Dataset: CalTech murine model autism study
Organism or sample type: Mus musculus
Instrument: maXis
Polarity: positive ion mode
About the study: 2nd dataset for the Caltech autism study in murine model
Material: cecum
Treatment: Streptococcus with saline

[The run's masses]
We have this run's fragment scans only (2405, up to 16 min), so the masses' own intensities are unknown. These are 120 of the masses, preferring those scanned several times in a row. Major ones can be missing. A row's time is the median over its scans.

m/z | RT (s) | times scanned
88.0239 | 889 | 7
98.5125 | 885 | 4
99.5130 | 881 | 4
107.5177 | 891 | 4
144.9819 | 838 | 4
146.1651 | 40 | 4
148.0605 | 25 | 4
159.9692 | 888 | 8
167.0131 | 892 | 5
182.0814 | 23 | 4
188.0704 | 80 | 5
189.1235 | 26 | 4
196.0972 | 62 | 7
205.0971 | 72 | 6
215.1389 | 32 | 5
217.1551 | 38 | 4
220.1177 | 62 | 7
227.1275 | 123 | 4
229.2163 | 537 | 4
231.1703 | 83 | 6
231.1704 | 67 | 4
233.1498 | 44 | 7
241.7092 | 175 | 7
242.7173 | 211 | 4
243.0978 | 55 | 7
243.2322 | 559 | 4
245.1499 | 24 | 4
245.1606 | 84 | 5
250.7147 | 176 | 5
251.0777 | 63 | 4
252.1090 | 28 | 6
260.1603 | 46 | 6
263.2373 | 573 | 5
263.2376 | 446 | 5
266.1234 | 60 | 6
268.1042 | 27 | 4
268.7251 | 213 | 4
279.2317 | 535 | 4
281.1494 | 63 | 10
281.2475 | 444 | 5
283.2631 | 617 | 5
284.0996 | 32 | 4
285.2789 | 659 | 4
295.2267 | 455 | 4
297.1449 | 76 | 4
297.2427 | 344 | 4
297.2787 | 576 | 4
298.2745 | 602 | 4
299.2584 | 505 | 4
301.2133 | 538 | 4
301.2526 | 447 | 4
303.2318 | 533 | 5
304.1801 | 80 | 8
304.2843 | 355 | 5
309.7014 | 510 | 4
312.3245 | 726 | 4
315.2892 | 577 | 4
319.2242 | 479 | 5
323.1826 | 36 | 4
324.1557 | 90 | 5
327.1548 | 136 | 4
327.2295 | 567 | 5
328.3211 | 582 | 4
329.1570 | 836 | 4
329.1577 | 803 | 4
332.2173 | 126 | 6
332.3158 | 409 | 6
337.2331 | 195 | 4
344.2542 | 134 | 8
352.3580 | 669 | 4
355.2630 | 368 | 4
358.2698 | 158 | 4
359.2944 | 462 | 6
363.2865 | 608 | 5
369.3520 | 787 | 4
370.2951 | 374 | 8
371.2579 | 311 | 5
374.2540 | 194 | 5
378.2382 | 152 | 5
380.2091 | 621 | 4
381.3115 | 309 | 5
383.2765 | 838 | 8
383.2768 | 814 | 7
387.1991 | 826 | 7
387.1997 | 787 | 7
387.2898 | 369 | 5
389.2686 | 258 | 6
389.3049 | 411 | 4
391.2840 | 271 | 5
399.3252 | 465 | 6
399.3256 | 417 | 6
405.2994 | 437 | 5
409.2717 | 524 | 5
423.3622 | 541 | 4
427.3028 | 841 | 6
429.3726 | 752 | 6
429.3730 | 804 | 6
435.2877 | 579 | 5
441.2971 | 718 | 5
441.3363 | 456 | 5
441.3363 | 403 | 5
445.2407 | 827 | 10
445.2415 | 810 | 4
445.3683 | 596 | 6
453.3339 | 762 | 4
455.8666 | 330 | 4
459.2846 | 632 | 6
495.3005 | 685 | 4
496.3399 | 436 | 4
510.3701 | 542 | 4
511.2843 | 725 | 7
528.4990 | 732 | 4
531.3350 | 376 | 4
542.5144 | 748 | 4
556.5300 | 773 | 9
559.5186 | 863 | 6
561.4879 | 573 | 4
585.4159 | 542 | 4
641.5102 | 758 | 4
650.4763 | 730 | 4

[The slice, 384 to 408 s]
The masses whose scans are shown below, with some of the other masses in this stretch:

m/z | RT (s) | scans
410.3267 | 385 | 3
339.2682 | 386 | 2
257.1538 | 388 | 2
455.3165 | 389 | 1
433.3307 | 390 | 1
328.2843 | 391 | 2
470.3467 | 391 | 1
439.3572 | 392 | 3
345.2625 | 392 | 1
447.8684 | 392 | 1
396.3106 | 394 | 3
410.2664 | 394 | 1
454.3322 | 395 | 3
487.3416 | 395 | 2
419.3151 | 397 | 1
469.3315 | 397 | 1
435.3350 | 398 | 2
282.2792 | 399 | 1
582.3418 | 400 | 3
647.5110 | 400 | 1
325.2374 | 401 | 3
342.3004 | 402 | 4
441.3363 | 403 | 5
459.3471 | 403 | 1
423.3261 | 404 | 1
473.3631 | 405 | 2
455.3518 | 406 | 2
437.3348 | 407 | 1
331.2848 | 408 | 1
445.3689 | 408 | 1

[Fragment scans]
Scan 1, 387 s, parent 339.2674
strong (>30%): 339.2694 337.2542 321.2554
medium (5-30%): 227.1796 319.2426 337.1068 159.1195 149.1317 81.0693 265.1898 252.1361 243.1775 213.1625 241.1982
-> Ion formula probably C24H35O+.

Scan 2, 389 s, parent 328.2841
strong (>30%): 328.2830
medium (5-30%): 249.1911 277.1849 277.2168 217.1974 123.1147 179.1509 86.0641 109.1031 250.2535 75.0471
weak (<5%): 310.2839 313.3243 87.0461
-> Ion formula probably C19H38NO3+.

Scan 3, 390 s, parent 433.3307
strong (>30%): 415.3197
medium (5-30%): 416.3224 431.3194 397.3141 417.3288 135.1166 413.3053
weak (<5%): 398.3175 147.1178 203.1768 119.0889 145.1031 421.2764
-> Ion formula C27H45O4+; adduct and structure open.
Candidates for C27H44O4 [M+H]+, with the chance of each: CC(CCC(=O)O)C1CCC2(C)C3CCC4C(C)(C)C(O)CCC4(C)C3C(=O)CC12C, p=0.15 | CC(C)CCCC(C)C1CCC2C3=CC(O)C45CC(O)CCC4(C)C3(CCC21C)OO5, p=0.10 | something else, p=0.75
Annotated peaks: m/z 135.1166 C10H15+ | m/z 147.1178 C11H15+ | m/z 415.3197 C27H43O3+ (loss of H2O)

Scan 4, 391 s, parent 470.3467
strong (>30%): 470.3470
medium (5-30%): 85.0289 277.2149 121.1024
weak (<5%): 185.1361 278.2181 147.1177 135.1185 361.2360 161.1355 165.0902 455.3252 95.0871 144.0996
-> Ion formula probably C26H48NO6+.

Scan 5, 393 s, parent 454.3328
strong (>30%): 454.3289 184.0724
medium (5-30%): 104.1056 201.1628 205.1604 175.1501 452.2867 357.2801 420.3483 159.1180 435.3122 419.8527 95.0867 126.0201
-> No annotation.

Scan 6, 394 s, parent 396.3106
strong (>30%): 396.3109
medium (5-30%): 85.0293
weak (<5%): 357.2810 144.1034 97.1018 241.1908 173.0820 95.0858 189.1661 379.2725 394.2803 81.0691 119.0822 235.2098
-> Level 3: CAR 16:2 | C23H41NO4 | [M+H]+.
Annotated peaks: m/z 81.0691 C6H9+ | m/z 85.0293 C4H5O2+ | m/z 95.0858 C7H11+ | m/z 97.1018 C7H13+ | m/z 396.3109 precursor

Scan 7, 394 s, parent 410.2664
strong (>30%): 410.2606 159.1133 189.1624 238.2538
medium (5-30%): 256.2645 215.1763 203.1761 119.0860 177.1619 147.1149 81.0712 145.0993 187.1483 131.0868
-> By mass alone: 159.1133 C7H15N2O2+, 119.0860 C9H11+.

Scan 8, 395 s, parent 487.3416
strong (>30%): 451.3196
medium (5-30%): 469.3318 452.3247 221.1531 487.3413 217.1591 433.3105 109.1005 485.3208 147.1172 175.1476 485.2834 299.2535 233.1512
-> Ion formula C30H47O5+; adduct and structure open.
Annotated peaks: m/z 109.1005 C8H13+ | m/z 147.1172 C11H15+ | m/z 175.1476 C13H19+ | m/z 217.1591 C15H21O+ | m/z 221.1531 C14H21O2+ | m/z 433.3105 C30H41O2+ (loss of 3 H2O) | m/z 451.3196 C30H43O3+ (loss of 2 H2O) | m/z 469.3318 C30H45O4+ (loss of H2O) | m/z 487.3413 precursor

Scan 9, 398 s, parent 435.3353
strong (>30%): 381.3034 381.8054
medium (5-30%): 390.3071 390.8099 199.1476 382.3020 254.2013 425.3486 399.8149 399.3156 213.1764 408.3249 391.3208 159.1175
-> Losses from the precursor: HCN to 408.3249, 2 H2O to 399.3156, 3 H2O to 381.3034. By mass alone: 159.1175 C12H15+.

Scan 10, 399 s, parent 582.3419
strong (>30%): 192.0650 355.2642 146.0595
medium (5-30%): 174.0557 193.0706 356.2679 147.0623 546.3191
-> Likely formula C34H47NO7 ([M+H]+, ion C34H48NO7+). Likely class: Steroids and steroid derivatives. A better scan would help confirm this.
Candidates for C34H47NO7 [M+H]+, with the chance of each: CC(CCC(=O)O)C1CCC2C3C(O)CC4CC(OC(=O)CC5C(=O)Nc6ccccc65)CCC4(C)C3CC(O)C12C (in silico), p=0.13 | something else, p=0.87
Annotated peaks: m/z 146.0595 C9H8NO+ | m/z 174.0557 C10H8NO2+ | m/z 192.0650 C10H10NO3+ | m/z 355.2642 C24H35O2+

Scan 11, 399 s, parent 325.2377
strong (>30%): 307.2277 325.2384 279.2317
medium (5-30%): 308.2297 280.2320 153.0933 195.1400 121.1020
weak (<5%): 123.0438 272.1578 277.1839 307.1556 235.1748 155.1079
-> Likely formula C19H32O4 ([M+H]+, ion C19H33O4+).
Candidates for C19H32O4 [M+H]+, with the chance of each: 3-(1-hydroxypentylidene)-6-nonyloxane-2,4-dione, CCCCCCCCCC1CC(=O)C(=C(O)CCCC)C(=O)O1, p=0.14 | 3-(1-hydroxyundecylidene)-6-propyloxane-2,4-dione, CCCCCCCCCCC(O)=C1C(=O)CC(CCC)OC1=O, p=0.11 | 6-decyl-3-(1-hydroxybutylidene)oxane-2,4-dione, CCCCCCCCCCC1CC(=O)C(=C(O)CCC)C(=O)O1, p=0.05 | something else, p=0.70
Annotated peaks: m/z 121.1020 C9H13+ | m/z 123.0438 C7H7O2+ | m/z 279.2317 C18H31O2+ (loss of CH2O2) | m/z 307.2277 C19H31O3+ (loss of H2O) | m/z 325.2384 precursor

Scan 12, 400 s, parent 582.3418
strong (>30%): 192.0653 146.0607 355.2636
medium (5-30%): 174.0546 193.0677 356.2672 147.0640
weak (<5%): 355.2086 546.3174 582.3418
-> Likely formula C34H47NO7 ([M+H]+, ion C34H48NO7+). A better scan would help confirm this.
Candidates for C34H47NO7 [M+H]+, with the chance of each: CC(CCC(=O)O)C1CCC2C3C(O)CC4CC(OC(=O)CC5C(=O)Nc6ccccc65)CCC4(C)C3CC(O)C12C (in silico), p=0.15 | something else, p=0.85
Annotated peaks: m/z 146.0607 C9H8NO+ | m/z 174.0546 C10H8NO2+ | m/z 192.0653 C10H10NO3+ | m/z 355.2636 C24H35O2+ | m/z 582.3418 precursor

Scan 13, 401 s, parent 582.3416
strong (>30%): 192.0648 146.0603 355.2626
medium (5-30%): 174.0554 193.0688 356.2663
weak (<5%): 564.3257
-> Likely formula C34H47NO7 ([M+H]+, ion C34H48NO7+). Likely class: Steroids and steroid derivatives. A better scan would help confirm this.
Candidates for C34H47NO7 [M+H]+, with the chance of each: CC(CCC(=O)O)C1CCC2C3C(O)CC4CC(OC(=O)CC5C(=O)Nc6ccccc65)CCC4(C)C3CC(O)C12C (in silico), p=0.13 | something else, p=0.87
Annotated peaks: m/z 146.0603 C9H8NO+ | m/z 174.0554 C10H8NO2+ | m/z 192.0648 C10H10NO3+ | m/z 355.2626 C24H35O2+

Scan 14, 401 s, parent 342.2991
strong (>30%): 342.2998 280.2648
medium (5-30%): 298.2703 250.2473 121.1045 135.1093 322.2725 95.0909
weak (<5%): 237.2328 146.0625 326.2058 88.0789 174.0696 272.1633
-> Ion formula probably C20H40NO3+.

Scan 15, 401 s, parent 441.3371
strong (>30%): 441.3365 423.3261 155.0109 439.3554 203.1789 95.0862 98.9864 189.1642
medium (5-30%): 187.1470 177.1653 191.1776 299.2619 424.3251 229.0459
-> Ion formula probably C29H45O3+. A better scan would help confirm this.

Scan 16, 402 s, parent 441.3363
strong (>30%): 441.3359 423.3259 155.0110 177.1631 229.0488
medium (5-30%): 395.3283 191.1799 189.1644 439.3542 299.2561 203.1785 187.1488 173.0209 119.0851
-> Ion formula probably C29H45O3+. A better scan would help confirm this.

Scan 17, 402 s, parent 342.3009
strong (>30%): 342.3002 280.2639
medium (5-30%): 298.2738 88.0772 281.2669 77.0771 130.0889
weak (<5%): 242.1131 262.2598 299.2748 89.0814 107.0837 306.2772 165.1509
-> Ion formula C20H40NO3+; adduct and structure open.

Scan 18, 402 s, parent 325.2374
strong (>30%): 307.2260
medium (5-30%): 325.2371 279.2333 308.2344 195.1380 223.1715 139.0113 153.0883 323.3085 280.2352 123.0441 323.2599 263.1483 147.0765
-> Likely formula C19H32O4 ([M+H]+, ion C19H33O4+).
Candidates for C19H32O4 [M+H]+, with the chance of each: 3-(1-hydroxypentylidene)-6-nonyloxane-2,4-dione, CCCCCCCCCC1CC(=O)C(=C(O)CCCC)C(=O)O1, p=0.14 | 6-decyl-3-(1-hydroxybutylidene)oxane-2,4-dione, CCCCCCCCCCC1CC(=O)C(=C(O)CCC)C(=O)O1, p=0.07 | 3-(1-hydroxyundecylidene)-6-propyloxane-2,4-dione, CCCCCCCCCCC(O)=C1C(=O)CC(CCC)OC1=O, p=0.05 | something else, p=0.74
Annotated peaks: m/z 123.0441 C7H7O2+ | m/z 195.1380 C12H19O2+ | m/z 279.2333 C18H31O2+ (loss of CH2O2) | m/z 307.2260 C19H31O3+ (loss of H2O) | m/z 308.2344 C19H32O3+• | m/z 325.2371 precursor

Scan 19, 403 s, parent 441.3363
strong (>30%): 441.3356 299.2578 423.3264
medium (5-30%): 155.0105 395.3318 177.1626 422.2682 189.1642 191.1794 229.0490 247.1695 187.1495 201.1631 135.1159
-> Ion formula C29H45O3+; adduct and structure open.
Annotated peaks: m/z 189.1642 C14H21+ | m/z 191.1794 C14H23+ | m/z 201.1631 C15H21+ | m/z 247.1695 C16H23O2+ | m/z 299.2578 C18H35O3+ | m/z 395.3318 C28H43O+ (loss of CH2O2) | m/z 423.3264 C29H43O2+ (loss of H2O) | m/z 441.3356 precursor

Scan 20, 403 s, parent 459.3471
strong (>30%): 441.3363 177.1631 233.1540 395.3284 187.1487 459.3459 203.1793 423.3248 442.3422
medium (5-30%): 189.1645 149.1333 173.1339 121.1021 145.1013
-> Likely formula C29H46O4 ([M+H]+, ion C29H47O4+).
Annotated peaks: m/z 121.1021 C9H13+ | m/z 145.1013 C11H13+ | m/z 149.1333 C11H17+ | m/z 177.1631 C13H21+ | m/z 187.1487 C14H19+ | m/z 189.1645 C14H21+ | m/z 203.1793 C15H23+ | m/z 233.1540 C15H21O2+ | m/z 423.3248 C29H43O2+ (loss of 2 H2O) | m/z 441.3363 C29H45O3+ (loss of H2O) | m/z 459.3459 precursor

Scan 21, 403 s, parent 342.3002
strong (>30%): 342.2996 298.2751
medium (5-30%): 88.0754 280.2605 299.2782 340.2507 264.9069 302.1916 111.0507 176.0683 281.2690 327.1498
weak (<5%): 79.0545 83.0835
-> Ion formula probably C20H40NO3+.

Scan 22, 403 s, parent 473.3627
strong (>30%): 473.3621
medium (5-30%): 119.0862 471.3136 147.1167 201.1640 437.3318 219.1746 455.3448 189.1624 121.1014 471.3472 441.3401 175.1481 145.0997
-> Ion formula C30H49O4+; adduct and structure open.

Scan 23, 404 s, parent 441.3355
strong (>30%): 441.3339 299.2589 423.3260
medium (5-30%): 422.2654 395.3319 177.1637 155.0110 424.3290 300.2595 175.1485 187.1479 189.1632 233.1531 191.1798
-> Comes out with scan 20, and the two masses fit one molecule, C29H46O4, as [M+H]+ there and [M+H-H2O]+ here. Going by this scan only: Losses from the precursor: H2O to 423.3260, CH2O2 to 395.3319.

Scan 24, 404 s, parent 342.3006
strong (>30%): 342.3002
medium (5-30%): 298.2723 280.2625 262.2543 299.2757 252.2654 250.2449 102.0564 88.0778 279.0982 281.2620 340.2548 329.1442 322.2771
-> Ion formula probably C20H40NO3+.

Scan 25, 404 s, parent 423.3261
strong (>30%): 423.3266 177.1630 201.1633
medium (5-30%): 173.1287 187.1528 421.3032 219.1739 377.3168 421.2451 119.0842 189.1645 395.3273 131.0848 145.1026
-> Comes out with scan 20, and together they fit one molecule, C29H46O4, as [M+H]+ there and [M+H-2H2O]+ here. That would make the ion C29H43O2+.

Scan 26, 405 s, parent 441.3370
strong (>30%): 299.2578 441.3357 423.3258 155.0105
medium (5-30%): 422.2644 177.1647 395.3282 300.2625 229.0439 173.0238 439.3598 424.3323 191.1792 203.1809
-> Appears at about the same time as scan 20, and together they fit one molecule, C29H46O4, as [M+H]+ there and [M+H-H2O]+ here. The ion is then C29H45O3+.
Candidates for C29H44O3 [M+H]+, with the chance of each: Pfaffic acid, CC12CCC3(C(=O)O)C(C1)C1=CCC4C5(C)CCC(O)C(C)(C)C5CCC4(C)C1(C)CC23, p=0.10 | something else, p=0.90
Annotated peaks: m/z 177.1647 C13H21+ | m/z 191.1792 C14H23+ | m/z 299.2578 C18H35O3+ | m/z 423.3258 C29H43O2+ (loss of H2O) | m/z 424.3323 C29H44O2+• | m/z 441.3357 precursor

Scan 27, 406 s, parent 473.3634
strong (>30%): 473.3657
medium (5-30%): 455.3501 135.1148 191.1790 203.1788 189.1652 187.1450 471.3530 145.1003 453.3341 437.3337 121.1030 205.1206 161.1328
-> Ion formula C30H49O4+; adduct and structure open.

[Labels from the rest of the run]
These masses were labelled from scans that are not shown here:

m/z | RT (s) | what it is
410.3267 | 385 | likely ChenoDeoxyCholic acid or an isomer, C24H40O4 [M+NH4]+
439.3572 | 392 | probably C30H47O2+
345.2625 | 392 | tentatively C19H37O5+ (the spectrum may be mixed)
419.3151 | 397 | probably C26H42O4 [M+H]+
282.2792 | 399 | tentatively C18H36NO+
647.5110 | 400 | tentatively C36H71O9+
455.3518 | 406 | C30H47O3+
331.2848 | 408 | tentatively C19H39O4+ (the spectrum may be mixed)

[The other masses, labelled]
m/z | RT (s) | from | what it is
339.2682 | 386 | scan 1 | tentatively C24H35O+
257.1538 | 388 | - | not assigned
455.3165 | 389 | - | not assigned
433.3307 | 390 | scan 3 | C27H45O4+
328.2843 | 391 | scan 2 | tentatively C19H38NO3+
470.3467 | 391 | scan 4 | tentatively C26H48NO6+
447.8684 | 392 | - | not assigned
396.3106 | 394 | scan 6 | CAR 16:2, C23H41NO4 [M+H]+
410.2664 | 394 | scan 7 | not assigned
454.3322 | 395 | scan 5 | not assigned
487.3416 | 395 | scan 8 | C30H47O5+
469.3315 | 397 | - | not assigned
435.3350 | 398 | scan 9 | not assigned
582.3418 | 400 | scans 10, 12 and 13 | probably C34H47NO7 [M+H]+
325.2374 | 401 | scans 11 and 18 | probably C19H32O4 [M+H]+
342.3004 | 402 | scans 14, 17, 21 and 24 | tentatively C20H40NO3+
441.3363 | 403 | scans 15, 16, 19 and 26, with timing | probably [M+H-H2O]+ of the molecule that gives 459.3471 (C29H46O4)
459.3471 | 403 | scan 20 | probably C29H46O4 [M+H]+
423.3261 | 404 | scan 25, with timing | probably [M+H-2H2O]+ of the molecule that gives 459.3471 (C29H46O4)
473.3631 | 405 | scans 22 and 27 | probably C30H49O4+
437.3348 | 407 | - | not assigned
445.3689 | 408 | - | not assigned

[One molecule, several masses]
- At 403 s, 3 masses probably come from one molecule, C29H46O4: 459.3471 [M+H]+, 441.3363 [M+H-H2O]+ and 423.3261 [M+H-2H2O]+.